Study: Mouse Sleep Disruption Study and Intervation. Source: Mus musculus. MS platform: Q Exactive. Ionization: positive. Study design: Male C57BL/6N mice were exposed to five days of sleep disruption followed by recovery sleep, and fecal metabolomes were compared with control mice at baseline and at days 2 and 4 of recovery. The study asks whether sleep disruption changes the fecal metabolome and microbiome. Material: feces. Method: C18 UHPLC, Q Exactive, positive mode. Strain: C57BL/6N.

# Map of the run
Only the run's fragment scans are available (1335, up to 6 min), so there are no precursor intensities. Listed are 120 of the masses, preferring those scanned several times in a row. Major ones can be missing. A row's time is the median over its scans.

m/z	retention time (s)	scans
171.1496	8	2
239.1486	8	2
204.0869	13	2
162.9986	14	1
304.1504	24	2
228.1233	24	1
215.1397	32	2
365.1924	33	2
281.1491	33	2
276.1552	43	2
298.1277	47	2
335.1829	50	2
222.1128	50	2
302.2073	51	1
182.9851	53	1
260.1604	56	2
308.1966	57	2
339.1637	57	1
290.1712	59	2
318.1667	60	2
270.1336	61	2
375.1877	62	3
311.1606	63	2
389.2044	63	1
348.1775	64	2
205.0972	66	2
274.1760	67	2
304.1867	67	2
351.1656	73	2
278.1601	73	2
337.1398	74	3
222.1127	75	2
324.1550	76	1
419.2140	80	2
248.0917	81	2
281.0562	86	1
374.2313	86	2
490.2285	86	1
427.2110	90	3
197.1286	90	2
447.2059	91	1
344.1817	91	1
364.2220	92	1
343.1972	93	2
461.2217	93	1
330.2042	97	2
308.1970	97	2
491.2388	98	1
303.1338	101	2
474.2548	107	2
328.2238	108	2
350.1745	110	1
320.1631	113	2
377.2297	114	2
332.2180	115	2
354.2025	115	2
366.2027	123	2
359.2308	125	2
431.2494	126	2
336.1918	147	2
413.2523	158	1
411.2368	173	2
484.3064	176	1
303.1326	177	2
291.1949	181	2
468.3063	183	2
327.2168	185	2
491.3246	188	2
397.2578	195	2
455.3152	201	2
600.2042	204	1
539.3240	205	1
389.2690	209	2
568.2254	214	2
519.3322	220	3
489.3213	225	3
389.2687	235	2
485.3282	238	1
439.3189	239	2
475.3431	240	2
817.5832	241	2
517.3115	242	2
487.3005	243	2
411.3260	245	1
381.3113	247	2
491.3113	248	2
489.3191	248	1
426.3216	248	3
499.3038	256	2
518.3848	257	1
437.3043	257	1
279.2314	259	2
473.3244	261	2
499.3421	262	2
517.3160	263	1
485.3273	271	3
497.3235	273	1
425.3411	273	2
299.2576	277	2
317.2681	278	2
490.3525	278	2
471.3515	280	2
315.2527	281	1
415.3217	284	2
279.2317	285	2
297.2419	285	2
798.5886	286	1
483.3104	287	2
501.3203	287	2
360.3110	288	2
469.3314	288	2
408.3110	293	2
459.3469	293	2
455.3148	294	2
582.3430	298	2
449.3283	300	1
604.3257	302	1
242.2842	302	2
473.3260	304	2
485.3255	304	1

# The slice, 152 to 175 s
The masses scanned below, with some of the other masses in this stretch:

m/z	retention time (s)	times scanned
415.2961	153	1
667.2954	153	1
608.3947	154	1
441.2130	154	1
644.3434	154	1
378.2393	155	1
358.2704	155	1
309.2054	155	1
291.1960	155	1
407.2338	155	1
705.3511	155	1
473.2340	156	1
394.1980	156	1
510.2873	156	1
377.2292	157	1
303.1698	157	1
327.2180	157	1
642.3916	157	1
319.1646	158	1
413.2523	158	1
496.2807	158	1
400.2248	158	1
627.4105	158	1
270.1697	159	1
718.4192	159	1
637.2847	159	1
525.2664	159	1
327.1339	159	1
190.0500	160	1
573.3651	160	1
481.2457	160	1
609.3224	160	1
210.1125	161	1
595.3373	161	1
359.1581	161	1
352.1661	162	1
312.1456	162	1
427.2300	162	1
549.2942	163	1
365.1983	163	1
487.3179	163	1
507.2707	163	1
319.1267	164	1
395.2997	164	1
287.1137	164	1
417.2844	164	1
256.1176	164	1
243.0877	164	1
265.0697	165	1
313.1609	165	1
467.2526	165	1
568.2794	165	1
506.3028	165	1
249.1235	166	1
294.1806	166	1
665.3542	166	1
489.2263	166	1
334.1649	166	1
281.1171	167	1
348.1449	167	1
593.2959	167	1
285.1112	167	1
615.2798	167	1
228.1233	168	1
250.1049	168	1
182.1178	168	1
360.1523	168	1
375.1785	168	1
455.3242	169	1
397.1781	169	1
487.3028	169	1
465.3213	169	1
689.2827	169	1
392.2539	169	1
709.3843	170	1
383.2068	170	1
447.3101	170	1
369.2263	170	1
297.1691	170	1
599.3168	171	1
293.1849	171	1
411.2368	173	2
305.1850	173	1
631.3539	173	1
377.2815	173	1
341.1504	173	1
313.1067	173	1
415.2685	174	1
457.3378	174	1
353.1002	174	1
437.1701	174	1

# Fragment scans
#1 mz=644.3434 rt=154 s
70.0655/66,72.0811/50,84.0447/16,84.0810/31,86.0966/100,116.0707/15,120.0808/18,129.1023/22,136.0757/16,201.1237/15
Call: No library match. No confident formula. Small ions: 116.0707 C5H10NO2+, 86.0966 C5H12N+, 84.0810 C5H10N+, 84.0447 C4H6NO+, 72.0811 C4H10N+, 70.0655 C4H8N+. Often a marker: 86.0966 (leucine or isoleucine immonium), 84.0810 (lysine or pipecolate immonium), 84.0447 (glutamate or glutamine fragment); isomers are possible.

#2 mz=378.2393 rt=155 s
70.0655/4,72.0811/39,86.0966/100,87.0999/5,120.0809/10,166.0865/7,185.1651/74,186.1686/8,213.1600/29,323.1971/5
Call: C20H32N3O4+; most likely C20H31N3O4 as [M+H]+. No structure assigned. (p = 0.99).
Peak assignments: 72.0811 C4H10N+ | 86.0966 C5H12N+ | 166.0865 C9H12NO2+ | 185.1651 C10H21N2O+ (loss of C10H11NO3) | 213.1600 C11H21N2O2+ (loss of C9H11NO2) | 323.1971 C17H27N2O4+ (loss of C3H5N)
Chance of each structure for C20H31N3O4 [M+H]+: Ile-Val-Phe, CCC(C)C(N)C(=O)NC(C(=O)NC(Cc1ccccc1)C(=O)O)C(C)C (44%) | Leu-Val-Phe, CC(C)CC(N)C(=O)NC(C(=O)NC(Cc1ccccc1)C(=O)O)C(C)C (4%) | Val-Ile-Phe, CCC(C)C(NC(=O)C(N)C(C)C)C(=O)NC(Cc1ccccc1)C(=O)O (3%) | not listed (49%)

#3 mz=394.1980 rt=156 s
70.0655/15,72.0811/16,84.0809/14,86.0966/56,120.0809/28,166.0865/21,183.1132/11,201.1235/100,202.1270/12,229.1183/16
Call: C19H28N3O6+; most likely C19H27N3O6 as [M+H]+. No structure assigned. (p = 0.96).
Peak assignments: 70.0655 C4H8N+ | 72.0811 C4H10N+ | 84.0809 C5H10N+ | 86.0966 C5H12N+ | 166.0865 C9H12NO2+ | 183.1132 C9H15N2O2+ | 201.1235 C9H17N2O3+ (loss of C10H11NO3) | 229.1183 C10H17N2O4+ (loss of C9H11NO2)
Chance of each structure for C19H27N3O6 [M+H]+: Asp-Ile-Phe, CCC(C)C(NC(=O)C(N)CC(=O)O)C(=O)NC(Cc1ccccc1)C(=O)O (52%) | Asp-Leu-Phe, CC(C)CC(NC(=O)C(N)CC(=O)O)C(=O)NC(Cc1ccccc1)C(=O)O (7%) | not listed (41%)

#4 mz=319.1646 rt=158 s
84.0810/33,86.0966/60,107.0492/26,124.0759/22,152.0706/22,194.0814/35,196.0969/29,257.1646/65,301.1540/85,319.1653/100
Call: Best ion formula, uncertain: C17H23N2O4+. Another ion of the same compound would help confirm this. (p = 0.76).
Peak assignments: 84.0810 C5H10N+ | 86.0966 C5H12N+ | 107.0492 C7H7O+ | 124.0759 C7H10NO+ (loss of C10H13NO3) | 152.0706 C8H10NO2+ (loss of C9H13NO2) | 194.0814 C10H12NO3+ (loss of C7H11NO) | 196.0969 C10H14NO3+ (loss of C7H9NO) | 257.1646 C16H21N2O+ (loss of CH2O3) | 301.1540 C17H21N2O3+ (loss of H2O) | 319.1653 C17H23N2O4+ (precursor)

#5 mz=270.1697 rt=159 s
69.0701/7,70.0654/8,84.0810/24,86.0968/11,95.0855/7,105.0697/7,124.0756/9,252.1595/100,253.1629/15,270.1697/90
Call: Composition C14H24NO4+; not identified further. (p = 0.99).
Peak assignments: 69.0701 C5H9+ | 70.0654 C4H8N+ | 84.0810 C5H10N+ (loss of C9H14O4) | 86.0968 C5H12N+ (loss of C9H12O4) | 95.0855 C7H11+ (loss of C7H13NO4) | 105.0697 C8H9+ (loss of C6H15NO4) | 124.0756 C7H10NO+ (loss of C7H14O3) | 252.1595 C14H22NO3+ (loss of H2O) | 270.1697 C14H24NO4+ (precursor)

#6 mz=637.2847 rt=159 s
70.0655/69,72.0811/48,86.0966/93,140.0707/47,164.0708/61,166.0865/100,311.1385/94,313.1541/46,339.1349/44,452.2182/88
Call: C33H41N4O9+; most likely C33H40N4O9 as [M+H]+. No structure assigned. (p = 0.92).
Peak assignments: 70.0655 C4H8N+ | 72.0811 C4H10N+ | 86.0966 C5H12N+ | 140.0707 C7H10NO2+ | 164.0708 C9H10NO2+ | 166.0865 C9H12NO2+ | 311.1385 C18H19N2O3+ | 313.1541 C18H21N2O3+ | 339.1349 C19H19N2O4+ | 452.2182 C25H30N3O5+ (loss of C8H11NO4)

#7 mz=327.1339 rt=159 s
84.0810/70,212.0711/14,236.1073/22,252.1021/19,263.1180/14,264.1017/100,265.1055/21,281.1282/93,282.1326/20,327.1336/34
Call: C18H19N2O4+; most likely C18H18N2O4 as [M+H]+. No structure assigned. (p = 0.82).
Peak assignments: 84.0810 C5H10N+ | 212.0711 C13H10NO2+ (loss of C5H9NO2) | 236.1073 C16H14NO+ (loss of C2H5NO3) | 252.1021 C16H14NO2+ (loss of C2H5NO2) | 263.1180 C17H15N2O+ (loss of CH2O2 + H2O) | 264.1017 C17H14NO2+ (loss of CH5NO2) | 281.1282 C17H17N2O2+ (loss of CH2O2) | 327.1336 C18H19N2O4+ (precursor)
Chance of each structure for C18H18N2O4 [M+H]+: NC(CCCCN1C(=O)c2cccc3cccc(c23)C1=O)C(=O)O (in silico) (18%) | not listed (82%)

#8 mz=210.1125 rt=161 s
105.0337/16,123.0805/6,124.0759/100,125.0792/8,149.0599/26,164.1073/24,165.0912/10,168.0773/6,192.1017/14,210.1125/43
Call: C11H16NO3+; most likely C11H15NO3 as [M+H]+. No structure assigned. (p = 0.81).
Peak assignments: 105.0337 C7H5O+ (loss of C4H11NO2) | 123.0805 C8H11O+ (loss of C3H5NO2) | 124.0759 C7H10NO+ (loss of C4H6O2) | 149.0599 C9H9O2+ (loss of C2H7NO) | 164.1073 C10H14NO+ (loss of CH2O2) | 165.0912 C10H13O2+ (loss of CH3NO) | 192.1017 C11H14NO2+ (loss of H2O) | 210.1125 C11H16NO3+ (precursor)

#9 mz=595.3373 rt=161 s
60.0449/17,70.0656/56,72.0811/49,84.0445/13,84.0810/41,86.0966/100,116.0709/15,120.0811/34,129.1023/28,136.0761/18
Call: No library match. No confident formula. Small ions: 116.0709 C5H10NO2+, 86.0966 C5H12N+, 84.0810 C5H10N+, 84.0445 C4H6NO+, 72.0811 C4H10N+, 70.0656 C4H8N+, 60.0449 C2H6NO+. Often a marker: 86.0966 (leucine or isoleucine immonium), 84.0810 (lysine or pipecolate immonium), 70.0656 (proline immonium); isomers are possible.

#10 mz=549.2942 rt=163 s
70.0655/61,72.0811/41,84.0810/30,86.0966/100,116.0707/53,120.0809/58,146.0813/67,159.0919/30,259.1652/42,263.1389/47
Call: C27H41N4O8+; most likely C27H40N4O8 as [M+H]+. No structure assigned. (p = 0.70).
Peak assignments: 70.0655 C4H8N+ | 72.0811 C4H10N+ | 84.0810 C5H10N+ | 86.0966 C5H12N+ | 116.0707 C5H10NO2+ | 146.0813 C6H12NO3+ | 159.0919 C10H11N2+ | 259.1652 C12H23N2O4+ | 263.1389 C14H19N2O3+

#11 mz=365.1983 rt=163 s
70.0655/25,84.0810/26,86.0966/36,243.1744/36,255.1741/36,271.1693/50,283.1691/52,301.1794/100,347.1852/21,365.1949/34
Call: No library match. Formula candidates: C21H25N4O2+, score 0.27. Small ions: 86.0966 C5H12N+, 84.0810 C5H10N+, 70.0655 C4H8N+. Often a marker: 86.0966 (leucine or isoleucine immonium), 84.0810 (lysine or pipecolate immonium), 70.0655 (proline immonium); isomers are possible.

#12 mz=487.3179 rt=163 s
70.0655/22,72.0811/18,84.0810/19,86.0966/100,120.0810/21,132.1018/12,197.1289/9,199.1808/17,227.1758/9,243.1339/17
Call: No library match. No confident formula. Small ions: 86.0966 C5H12N+, 84.0810 C5H10N+, 72.0811 C4H10N+, 70.0655 C4H8N+. Often a marker: 86.0966 (leucine or isoleucine immonium), 84.0810 (lysine or pipecolate immonium), 70.0655 (proline immonium); isomers are possible.

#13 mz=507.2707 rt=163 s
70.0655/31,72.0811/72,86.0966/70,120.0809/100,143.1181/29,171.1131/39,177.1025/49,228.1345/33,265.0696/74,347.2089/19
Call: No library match. Formula candidates: C26H39N2O8+, score 0.14. Small ions: 86.0966 C5H12N+, 72.0811 C4H10N+, 70.0655 C4H8N+. Often a marker: 86.0966 (leucine or isoleucine immonium), 70.0655 (proline immonium); isomers are possible.

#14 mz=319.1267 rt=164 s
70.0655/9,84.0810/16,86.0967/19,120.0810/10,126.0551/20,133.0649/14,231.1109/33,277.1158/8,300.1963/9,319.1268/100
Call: C14H20N2NaO5+; most likely C14H20N2O5 as [M+Na]+. No structure assigned. A better scan would help confirm this. (p = 0.83).
Peak assignments: 70.0655 C4H8N+ | 84.0810 C5H10N+ | 86.0967 C5H12N+ | 126.0551 C6H8NO2+ (loss of C8H12NNaO3) | 133.0649 C9H9O+ (loss of C5H11N2NaO4) | 231.1109 C11H16N2NaO2+ (loss of C3H4O3) | 277.1158 C12H18N2NaO4+ (loss of C2H2O) | 319.1268 C14H20N2NaO5+ (precursor)

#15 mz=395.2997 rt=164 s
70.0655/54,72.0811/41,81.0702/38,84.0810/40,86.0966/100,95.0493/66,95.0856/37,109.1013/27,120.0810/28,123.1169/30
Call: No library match. No confident formula. Small ions: 123.1169 C9H15+, 109.1013 C8H13+, 95.0856 C7H11+, 86.0966 C5H12N+, 84.0810 C5H10N+, 81.0702 C6H9+, 72.0811 C4H10N+, 70.0655 C4H8N+. Often a marker: 86.0966 (leucine or isoleucine immonium), 84.0810 (lysine or pipecolate immonium), 70.0655 (proline immonium); isomers are possible.

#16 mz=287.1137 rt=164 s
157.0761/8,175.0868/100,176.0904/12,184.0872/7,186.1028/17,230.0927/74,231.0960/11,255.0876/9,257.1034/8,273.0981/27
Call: C14H15N4O3+; most likely C14H14N4O3 as [M+H]+. No structure assigned. (p = 0.95). Class: Pteridines and derivatives.
Peak assignments: 157.0761 C10H9N2+ (loss of C4H6N2O3) | 175.0868 C10H11N2O+ (loss of C4H4N2O2) | 184.0872 C11H10N3+ (loss of C3H5NO3) | 186.1028 C11H12N3+ (loss of C3H3NO3) | 230.0927 C12H12N3O2+ (loss of C2H3NO) | 255.0876 C13H11N4O2+ (loss of CH4O) | 257.1034 C13H13N4O2+ (loss of CH2O) | 273.0981 C13H13N4O3+ (loss of CH2)
Chance of each structure for C14H14N4O3 [M+H]+: 10-(methoxymethyl)-7,8-dimethylbenzo[g]pteridine-2,4-dione, COCn1c2nc(=O)[nH]c(=O)c-2nc2cc(C)c(C)cc21 (32%) | 10-(2-hydroxyethyl)-7,8-dimethylbenzo[g]pteridine-2,4-dione, Cc1cc2nc3c(=O)[nH]c(=O)nc-3n(CCO)c2cc1C (8%) | COCn1c(=O)nc(O)c2nc3cc(C)c(C)cc3nc21 (in silico) (4%) | Cc1cc2c(cc1C)[n+]([O-])c1c(=O)n(C)c(=O)nc-1n2C (3%) | not listed (53%)

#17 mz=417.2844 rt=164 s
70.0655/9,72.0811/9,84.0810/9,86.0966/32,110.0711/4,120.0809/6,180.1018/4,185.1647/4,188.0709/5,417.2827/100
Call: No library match. No confident formula. Small ions: 110.0711 C5H8N3+, 86.0966 C5H12N+, 84.0810 C5H10N+, 72.0811 C4H10N+, 70.0655 C4H8N+. Often a marker: 86.0966 (leucine or isoleucine immonium), 84.0810 (lysine or pipecolate immonium), 70.0655 (proline immonium); isomers are possible.

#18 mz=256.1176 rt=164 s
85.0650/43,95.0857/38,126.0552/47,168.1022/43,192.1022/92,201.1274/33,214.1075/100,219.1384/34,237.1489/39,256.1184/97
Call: Best ion formula, uncertain: C12H18NO5+. (p = 0.80).
Peak assignments: 85.0650 C5H9O+ (loss of C7H9NO4) | 95.0857 C7H11+ (loss of C5H7NO5) | 126.0552 C6H8NO2+ (loss of C6H10O3) | 168.1022 C9H14NO2+ (loss of C3H4O3) | 192.1022 C11H14NO2+ (loss of CH2O2 + H2O) | 214.1075 C10H16NO4+ (loss of C2H2O) | 256.1184 C12H18NO5+ (precursor)

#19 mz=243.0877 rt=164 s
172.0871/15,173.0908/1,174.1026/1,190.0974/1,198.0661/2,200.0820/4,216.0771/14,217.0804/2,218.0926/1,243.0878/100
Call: lumichrome, C12H10N4O2, [M+H]+, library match (level 2). SMILES c1(C)cc2nc3[nH]c(=O)[nH]c(=O)c3nc2cc1C.
Peak assignments: 172.0871 C10H10N3+ (loss of C2HNO2) | 198.0661 C11H8N3O+ (loss of CH3NO) | 200.0820 C11H10N3O+ (loss of HNCO) | 216.0771 C11H10N3O2+ (loss of HCN) | 243.0878 C12H11N4O2+ (precursor)

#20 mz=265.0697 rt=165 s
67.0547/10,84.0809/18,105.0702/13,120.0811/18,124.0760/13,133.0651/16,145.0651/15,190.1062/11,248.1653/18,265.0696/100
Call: Comes out with scan 19, and the two masses fit one molecule, C12H10N4O2, as [M+H]+ there and [M+Na]+ here. The ion is then C12H10N4NaO2+.

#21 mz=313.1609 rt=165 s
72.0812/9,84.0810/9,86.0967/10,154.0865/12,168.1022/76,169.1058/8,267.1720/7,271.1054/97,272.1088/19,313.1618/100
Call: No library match. No confident formula. Small ions: 86.0967 C5H12N+, 84.0810 C5H10N+, 72.0812 C4H10N+.

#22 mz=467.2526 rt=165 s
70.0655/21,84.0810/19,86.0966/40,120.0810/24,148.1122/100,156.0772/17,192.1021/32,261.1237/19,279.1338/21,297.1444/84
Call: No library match. No confident formula. Small ions: 148.1122 C10H14N+, 86.0966 C5H12N+, 84.0810 C5H10N+, 70.0655 C4H8N+. Often a marker: 86.0966 (leucine or isoleucine immonium), 84.0810 (lysine or pipecolate immonium), 70.0655 (proline immonium); isomers are possible.

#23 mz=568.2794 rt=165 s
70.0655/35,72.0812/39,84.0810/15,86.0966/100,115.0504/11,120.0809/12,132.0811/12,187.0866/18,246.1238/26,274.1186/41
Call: Best ion formula, uncertain: C29H38N5O7+. (p = 0.68).
Peak assignments: 70.0655 C4H8N+ | 72.0812 C4H10N+ | 84.0810 C5H10N+ | 86.0966 C5H12N+ | 115.0504 C4H7N2O2+ | 132.0811 C9H10N+ | 187.0866 C11H11N2O+ | 246.1238 C13H16N3O2+ | 274.1186 C14H16N3O3+

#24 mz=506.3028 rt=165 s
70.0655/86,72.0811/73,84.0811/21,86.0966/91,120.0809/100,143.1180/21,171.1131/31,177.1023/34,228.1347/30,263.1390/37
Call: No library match. No confident formula. Small ions: 86.0966 C5H12N+, 84.0811 C5H10N+, 72.0811 C4H10N+, 70.0655 C4H8N+. Often a marker: 86.0966 (leucine or isoleucine immonium), 84.0811 (lysine or pipecolate immonium), 70.0655 (proline immonium); isomers are possible.

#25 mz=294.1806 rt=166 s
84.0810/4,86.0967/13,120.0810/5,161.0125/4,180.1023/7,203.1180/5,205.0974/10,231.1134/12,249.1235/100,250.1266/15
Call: [M+H]+ of C15H23N3O3; best candidate, uncertain: CN(C)C1CC(C(C)(C)CO)Nc2ccc([N+](=O)[O-])cc21. (p = 0.59).
Peak assignments: 84.0810 C5H10N+ | 86.0967 C5H12N+ | 180.1023 C10H14NO2+ (loss of C5H10N2O) | 203.1180 C12H15N2O+ (loss of C3H9NO2) | 205.0974 C11H13N2O2+ (loss of C4H11NO) | 231.1134 C13H15N2O2+ | 249.1235 C13H17N2O3+ (loss of C2H7N)

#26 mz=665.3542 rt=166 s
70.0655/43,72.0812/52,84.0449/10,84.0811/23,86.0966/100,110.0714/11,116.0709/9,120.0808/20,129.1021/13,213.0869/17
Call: C31H49N6O10+; most likely C31H48N6O10 as [M+H]+. No structure assigned. (p = 0.80).
Peak assignments: 70.0655 C4H8N+ | 72.0812 C4H10N+ | 84.0449 C4H6NO+ | 84.0811 C5H10N+ | 86.0966 C5H12N+ | 110.0714 C5H8N3+ | 116.0709 C5H10NO2+ | 213.0869 C9H13N2O4+
Chance of each structure for C31H48N6O10 [M+H]+: CCC(C)C(NC(=O)C(NC(=O)C(N)CCC(=O)O)C(C)O)C(=O)NC(C(=O)NCC(=O)NC(Cc1ccccc1)C(=O)O)C(C)C (in silico) (10%) | not listed (90%)

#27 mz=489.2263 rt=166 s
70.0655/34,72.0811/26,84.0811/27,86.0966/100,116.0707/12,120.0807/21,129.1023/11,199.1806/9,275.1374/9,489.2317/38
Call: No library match. No confident formula. Small ions: 116.0707 C5H10NO2+, 86.0966 C5H12N+, 84.0811 C5H10N+, 72.0811 C4H10N+, 70.0655 C4H8N+. Often a marker: 86.0966 (leucine or isoleucine immonium), 84.0811 (lysine or pipecolate immonium), 70.0655 (proline immonium); isomers are possible.

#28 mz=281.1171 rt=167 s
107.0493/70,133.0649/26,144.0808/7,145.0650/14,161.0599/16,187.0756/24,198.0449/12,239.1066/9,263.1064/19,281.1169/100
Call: Composition C18H17O3+; not identified further. (p = 1.00).
Peak assignments: 107.0493 C7H7O+ (loss of C11H10O2) | 133.0649 C9H9O+ (loss of C9H8O2) | 145.0650 C10H9O+ (loss of C8H8O2) | 161.0599 C10H9O2+ (loss of C8H8O) | 187.0756 C12H11O2+ (loss of C6H6O) | 239.1066 C16H15O2+ (loss of C2H2O) | 263.1064 C18H15O2+ (loss of H2O) | 281.1169 C18H17O3+ (precursor)
Chance of each structure: Enterolactone, O=C1OCC(Cc2cccc(O)c2)C1Cc1cccc(O)c1 as [M+H-H2O]+ (24%) | O=CC(=Cc1ccc(O)cc1)CC=Cc1ccc(O)cc1 as [M+H]+ (9%) | not listed (67%)

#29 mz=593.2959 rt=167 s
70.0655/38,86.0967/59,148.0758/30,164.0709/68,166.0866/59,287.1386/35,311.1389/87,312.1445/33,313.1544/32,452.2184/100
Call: C32H41N4O7+; most likely C32H40N4O7 as [M+H]+. No structure assigned. A better scan would help confirm this. (p = 0.79).
Peak assignments: 70.0655 C4H8N+ | 86.0967 C5H12N+ | 148.0758 C9H10NO+ | 164.0709 C9H10NO2+ | 166.0866 C9H12NO2+ | 287.1386 C16H19N2O3+ | 311.1389 C18H19N2O3+ | 313.1544 C18H21N2O3+ | 452.2184 C25H30N3O5+ (loss of C7H11NO2)

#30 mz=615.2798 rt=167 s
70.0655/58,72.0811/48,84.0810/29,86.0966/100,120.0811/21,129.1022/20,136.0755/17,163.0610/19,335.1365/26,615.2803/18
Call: Comes out with scan 29, and together they fit one molecule, C32H40N4O7, as [M+H]+ there and [M+Na]+ here. From this scan alone: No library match. No confident formula. Small ions: 86.0966 C5H12N+, 84.0810 C5H10N+, 72.0811 C4H10N+, 70.0655 C4H8N+. Often a marker: 86.0966 (leucine or isoleucine immonium), 84.0810 (lysine or pipecolate immonium), 70.0655 (proline immonium); isomers are possible.

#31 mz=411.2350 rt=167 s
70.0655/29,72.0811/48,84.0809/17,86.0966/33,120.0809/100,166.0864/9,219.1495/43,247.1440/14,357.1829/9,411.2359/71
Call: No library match. Formula candidates: C17H35N2O9+, score 0.19. Small ions: 86.0966 C5H12N+, 84.0809 C5H10N+, 72.0811 C4H10N+, 70.0655 C4H8N+. Often a marker: 86.0966 (leucine or isoleucine immonium), 84.0809 (lysine or pipecolate immonium), 70.0655 (proline immonium); isomers are possible.

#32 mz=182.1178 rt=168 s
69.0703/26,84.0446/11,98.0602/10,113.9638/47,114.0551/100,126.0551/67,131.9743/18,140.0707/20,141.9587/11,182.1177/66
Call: C10H16NO2+; most likely C10H15NO2 as [M+H]+. No structure assigned. (p = 0.89).
Peak assignments: 69.0703 C5H9+ (loss of C5H7NO2) | 84.0446 C4H6NO+ (loss of C6H10O) | 98.0602 C5H8NO+ (loss of C5H8O) | 114.0551 C5H8NO2+ (loss of C5H8) | 126.0551 C6H8NO2+ (loss of C4H8) | 140.0707 C7H10NO2+ (loss of C3H6) | 182.1177 C10H16NO2+ (precursor)

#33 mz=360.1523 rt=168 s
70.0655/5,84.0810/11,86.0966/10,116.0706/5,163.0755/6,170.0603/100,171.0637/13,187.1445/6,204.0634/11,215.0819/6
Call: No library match. No confident formula. Small ions: 86.0966 C5H12N+, 84.0810 C5H10N+, 70.0655 C4H8N+.

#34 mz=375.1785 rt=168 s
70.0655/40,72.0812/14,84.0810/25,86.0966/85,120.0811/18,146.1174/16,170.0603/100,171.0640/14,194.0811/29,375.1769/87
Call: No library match. No confident formula. Small ions: 86.0966 C5H12N+, 84.0810 C5H10N+, 72.0812 C4H10N+, 70.0655 C4H8N+. Often a marker: 86.0966 (leucine or isoleucine immonium), 84.0810 (lysine or pipecolate immonium), 70.0655 (proline immonium); isomers are possible.

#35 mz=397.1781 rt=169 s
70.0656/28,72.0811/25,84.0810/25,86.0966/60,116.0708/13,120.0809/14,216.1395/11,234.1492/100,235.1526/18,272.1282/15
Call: Best ion formula, uncertain: C19H29N2O5S+. (p = 0.77). Class: Carboxylic acids and derivatives. A better scan would help confirm this.
Peak assignments: 70.0656 C4H8N+ | 72.0811 C4H10N+ | 84.0810 C5H10N+ | 86.0966 C5H12N+ | 116.0708 C5H10NO2+ | 216.1395 C14H18NO+ (loss of C5H11NO4S) | 234.1492 C14H20NO2+ (loss of C5H9NO3S) | 272.1282 C16H18NO3+

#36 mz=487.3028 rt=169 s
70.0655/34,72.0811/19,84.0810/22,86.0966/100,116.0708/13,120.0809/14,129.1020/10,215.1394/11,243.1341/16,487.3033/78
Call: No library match. No confident formula. Small ions: 116.0708 C5H10NO2+, 86.0966 C5H12N+, 84.0810 C5H10N+, 72.0811 C4H10N+, 70.0655 C4H8N+. Often a marker: 86.0966 (leucine or isoleucine immonium), 84.0810 (lysine or pipecolate immonium), 70.0655 (proline immonium); isomers are possible.

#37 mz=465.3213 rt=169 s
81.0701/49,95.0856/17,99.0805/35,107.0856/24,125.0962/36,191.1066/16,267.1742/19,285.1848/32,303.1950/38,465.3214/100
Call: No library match. No confident formula. Small ions: 107.0856 C8H11+, 95.0856 C7H11+, 81.0701 C6H9+.

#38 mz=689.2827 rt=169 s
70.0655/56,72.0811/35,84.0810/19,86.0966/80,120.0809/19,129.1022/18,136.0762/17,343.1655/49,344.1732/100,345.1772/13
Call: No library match. No confident formula. Small ions: 136.0762 C8H10NO+, 86.0966 C5H12N+, 84.0810 C5H10N+, 72.0811 C4H10N+, 70.0655 C4H8N+. Often a marker: 136.0762 (tyrosine immonium), 86.0966 (leucine or isoleucine immonium), 84.0810 (lysine or pipecolate immonium); isomers are possible.

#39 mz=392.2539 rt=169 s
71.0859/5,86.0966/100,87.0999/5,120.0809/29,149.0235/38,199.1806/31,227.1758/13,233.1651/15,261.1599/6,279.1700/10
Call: Tentatively Leu-Leu-Phe, CC(C)CC(N)C(=O)NC(CC(C)C)C(=O)NC(Cc1ccccc1)C(=O)O or a related isomer (C21H33N3O4, [M+H]+). (p = 0.52). Class: Polypeptides.
Peak assignments: 71.0859 C5H11+ | 86.0966 C5H12N+ | 149.0235 C8H5O3+ | 199.1806 C11H23N2O+ (loss of C10H11NO3) | 227.1758 C12H23N2O2+ (loss of C9H11NO2) | 233.1651 C14H21N2O+ (loss of C7H13NO3) | 261.1599 C15H21N2O2+ (loss of C6H13NO2) | 279.1700 C15H23N2O3+ (loss of C6H11NO)
Chance of each structure for C21H33N3O4 [M+H]+: Leu-Leu-Phe, CC(C)CC(N)C(=O)NC(CC(C)C)C(=O)NC(Cc1ccccc1)C(=O)O (23%) | Leu-Ile-Phe, CCC(C)C(NC(=O)C(N)CC(C)C)C(=O)NC(Cc1ccccc1)C(=O)O (10%) | Ile-Leu-Phe, CCC(C)C(N)C(=O)NC(CC(C)C)C(=O)NC(Cc1ccccc1)C(=O)O (6%) | Ile-Ile-Phe, CCC(C)C(N)C(=O)NC(C(=O)NC(Cc1ccccc1)C(=O)O)C(C)CC (6%) | not listed (55%)

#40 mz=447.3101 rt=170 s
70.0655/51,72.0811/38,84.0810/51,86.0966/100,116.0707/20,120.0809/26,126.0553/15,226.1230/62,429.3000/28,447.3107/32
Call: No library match. No confident formula. Precursor loses H2O to 429.3000. Small ions: 116.0707 C5H10NO2+, 86.0966 C5H12N+, 84.0810 C5H10N+, 72.0811 C4H10N+, 70.0655 C4H8N+. Often a marker: 86.0966 (leucine or isoleucine immonium), 84.0810 (lysine or pipecolate immonium), 70.0655 (proline immonium); isomers are possible.

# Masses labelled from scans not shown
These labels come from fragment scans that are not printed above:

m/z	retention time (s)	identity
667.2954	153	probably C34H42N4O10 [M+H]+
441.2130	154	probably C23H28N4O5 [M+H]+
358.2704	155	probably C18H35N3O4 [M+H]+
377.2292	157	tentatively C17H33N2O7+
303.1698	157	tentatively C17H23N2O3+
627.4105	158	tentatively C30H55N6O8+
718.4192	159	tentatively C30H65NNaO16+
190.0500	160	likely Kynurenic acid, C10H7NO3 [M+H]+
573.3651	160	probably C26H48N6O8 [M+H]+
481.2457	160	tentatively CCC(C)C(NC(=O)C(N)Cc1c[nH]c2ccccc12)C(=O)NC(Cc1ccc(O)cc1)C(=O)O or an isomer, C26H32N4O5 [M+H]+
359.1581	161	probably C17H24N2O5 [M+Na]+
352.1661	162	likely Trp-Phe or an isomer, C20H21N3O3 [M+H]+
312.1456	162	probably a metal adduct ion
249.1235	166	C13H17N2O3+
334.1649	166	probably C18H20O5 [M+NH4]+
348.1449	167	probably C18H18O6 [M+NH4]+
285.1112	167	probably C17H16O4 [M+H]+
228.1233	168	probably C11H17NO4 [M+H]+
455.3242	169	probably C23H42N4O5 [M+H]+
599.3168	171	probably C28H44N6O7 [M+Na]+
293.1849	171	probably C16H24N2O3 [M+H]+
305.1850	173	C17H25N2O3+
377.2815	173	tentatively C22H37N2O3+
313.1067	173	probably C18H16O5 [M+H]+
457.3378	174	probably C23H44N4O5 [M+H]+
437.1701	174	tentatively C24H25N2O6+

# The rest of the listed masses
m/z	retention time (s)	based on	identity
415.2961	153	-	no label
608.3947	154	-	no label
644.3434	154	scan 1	no label
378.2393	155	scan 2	probably C20H31N3O4 [M+H]+
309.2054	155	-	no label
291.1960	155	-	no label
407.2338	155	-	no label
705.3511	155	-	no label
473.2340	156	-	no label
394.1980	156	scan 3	probably C19H27N3O6 [M+H]+
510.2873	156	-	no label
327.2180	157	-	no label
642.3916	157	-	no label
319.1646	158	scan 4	tentatively C17H23N2O4+
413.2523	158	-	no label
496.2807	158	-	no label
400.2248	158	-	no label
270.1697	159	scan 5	C14H24NO4+
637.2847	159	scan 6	probably C33H40N4O9 [M+H]+
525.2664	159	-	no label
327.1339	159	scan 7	probably C18H18N2O4 [M+H]+
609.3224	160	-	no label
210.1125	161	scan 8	probably C11H15NO3 [M+H]+
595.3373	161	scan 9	no label
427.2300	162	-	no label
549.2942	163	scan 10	probably C27H40N4O8 [M+H]+
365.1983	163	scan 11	no label
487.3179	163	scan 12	no label
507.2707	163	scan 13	no label
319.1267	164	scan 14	probably C14H20N2O5 [M+Na]+
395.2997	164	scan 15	no label
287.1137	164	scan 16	probably C14H14N4O3 [M+H]+
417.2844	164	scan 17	no label
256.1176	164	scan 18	tentatively C12H18NO5+
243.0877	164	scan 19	putatively lumichrome, C12H10N4O2 [M+H]+
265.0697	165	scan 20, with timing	probably [M+Na]+ of the molecule that gives 243.0877 (putatively lumichrome)
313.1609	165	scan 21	no label
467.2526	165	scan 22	no label
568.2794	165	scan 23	tentatively C29H38N5O7+
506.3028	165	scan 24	no label
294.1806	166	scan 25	tentatively CN(C)C1CC(C(C)(C)CO)Nc2ccc([N+](=O)[O-])cc21, C15H23N3O3 [M+H]+
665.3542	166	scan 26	probably C31H48N6O10 [M+H]+
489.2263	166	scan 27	no label
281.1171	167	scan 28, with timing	probably [M+H-2H2O]+ of the molecule that gives 334.1649 (C18H20O5)
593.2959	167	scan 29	probably C32H40N4O7 [M+H]+
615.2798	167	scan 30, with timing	probably [M+Na]+ of the molecule that gives 593.2959 (C32H40N4O7)
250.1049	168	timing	probably [M+Na]+ of the molecule that gives 228.1233 (C11H17NO4)
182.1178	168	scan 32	probably C10H15NO2 [M+H]+
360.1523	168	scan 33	no label
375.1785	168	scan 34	no label
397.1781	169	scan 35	tentatively C19H29N2O5S+
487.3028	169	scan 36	no label
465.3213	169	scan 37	no label
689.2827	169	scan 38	no label
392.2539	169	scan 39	tentatively Leu-Leu-Phe or an isomer, C21H33N3O4 [M+H]+
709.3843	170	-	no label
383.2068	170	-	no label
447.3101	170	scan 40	no label
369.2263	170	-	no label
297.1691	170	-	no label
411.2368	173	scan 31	no label
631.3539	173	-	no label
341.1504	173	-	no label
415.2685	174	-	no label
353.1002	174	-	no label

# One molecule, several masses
- At 164 s, 2 masses probably come from one molecule, putatively lumichrome (C12H10N4O2): 243.0877 [M+H]+ and 265.0697 [M+Na]+.
- At 166 s, 2 masses probably come from one molecule, C18H20O5: 334.1649 [M+NH4]+ and 281.1171 [M+H-2H2O]+.
- At 167 s, 2 masses probably come from one molecule, C32H40N4O7: 593.2959 [M+H]+ and 615.2798 [M+Na]+.
- At 168 s, 2 masses probably come from one molecule, C11H17NO4: 228.1233 [M+H]+ and 250.1049 [M+Na]+.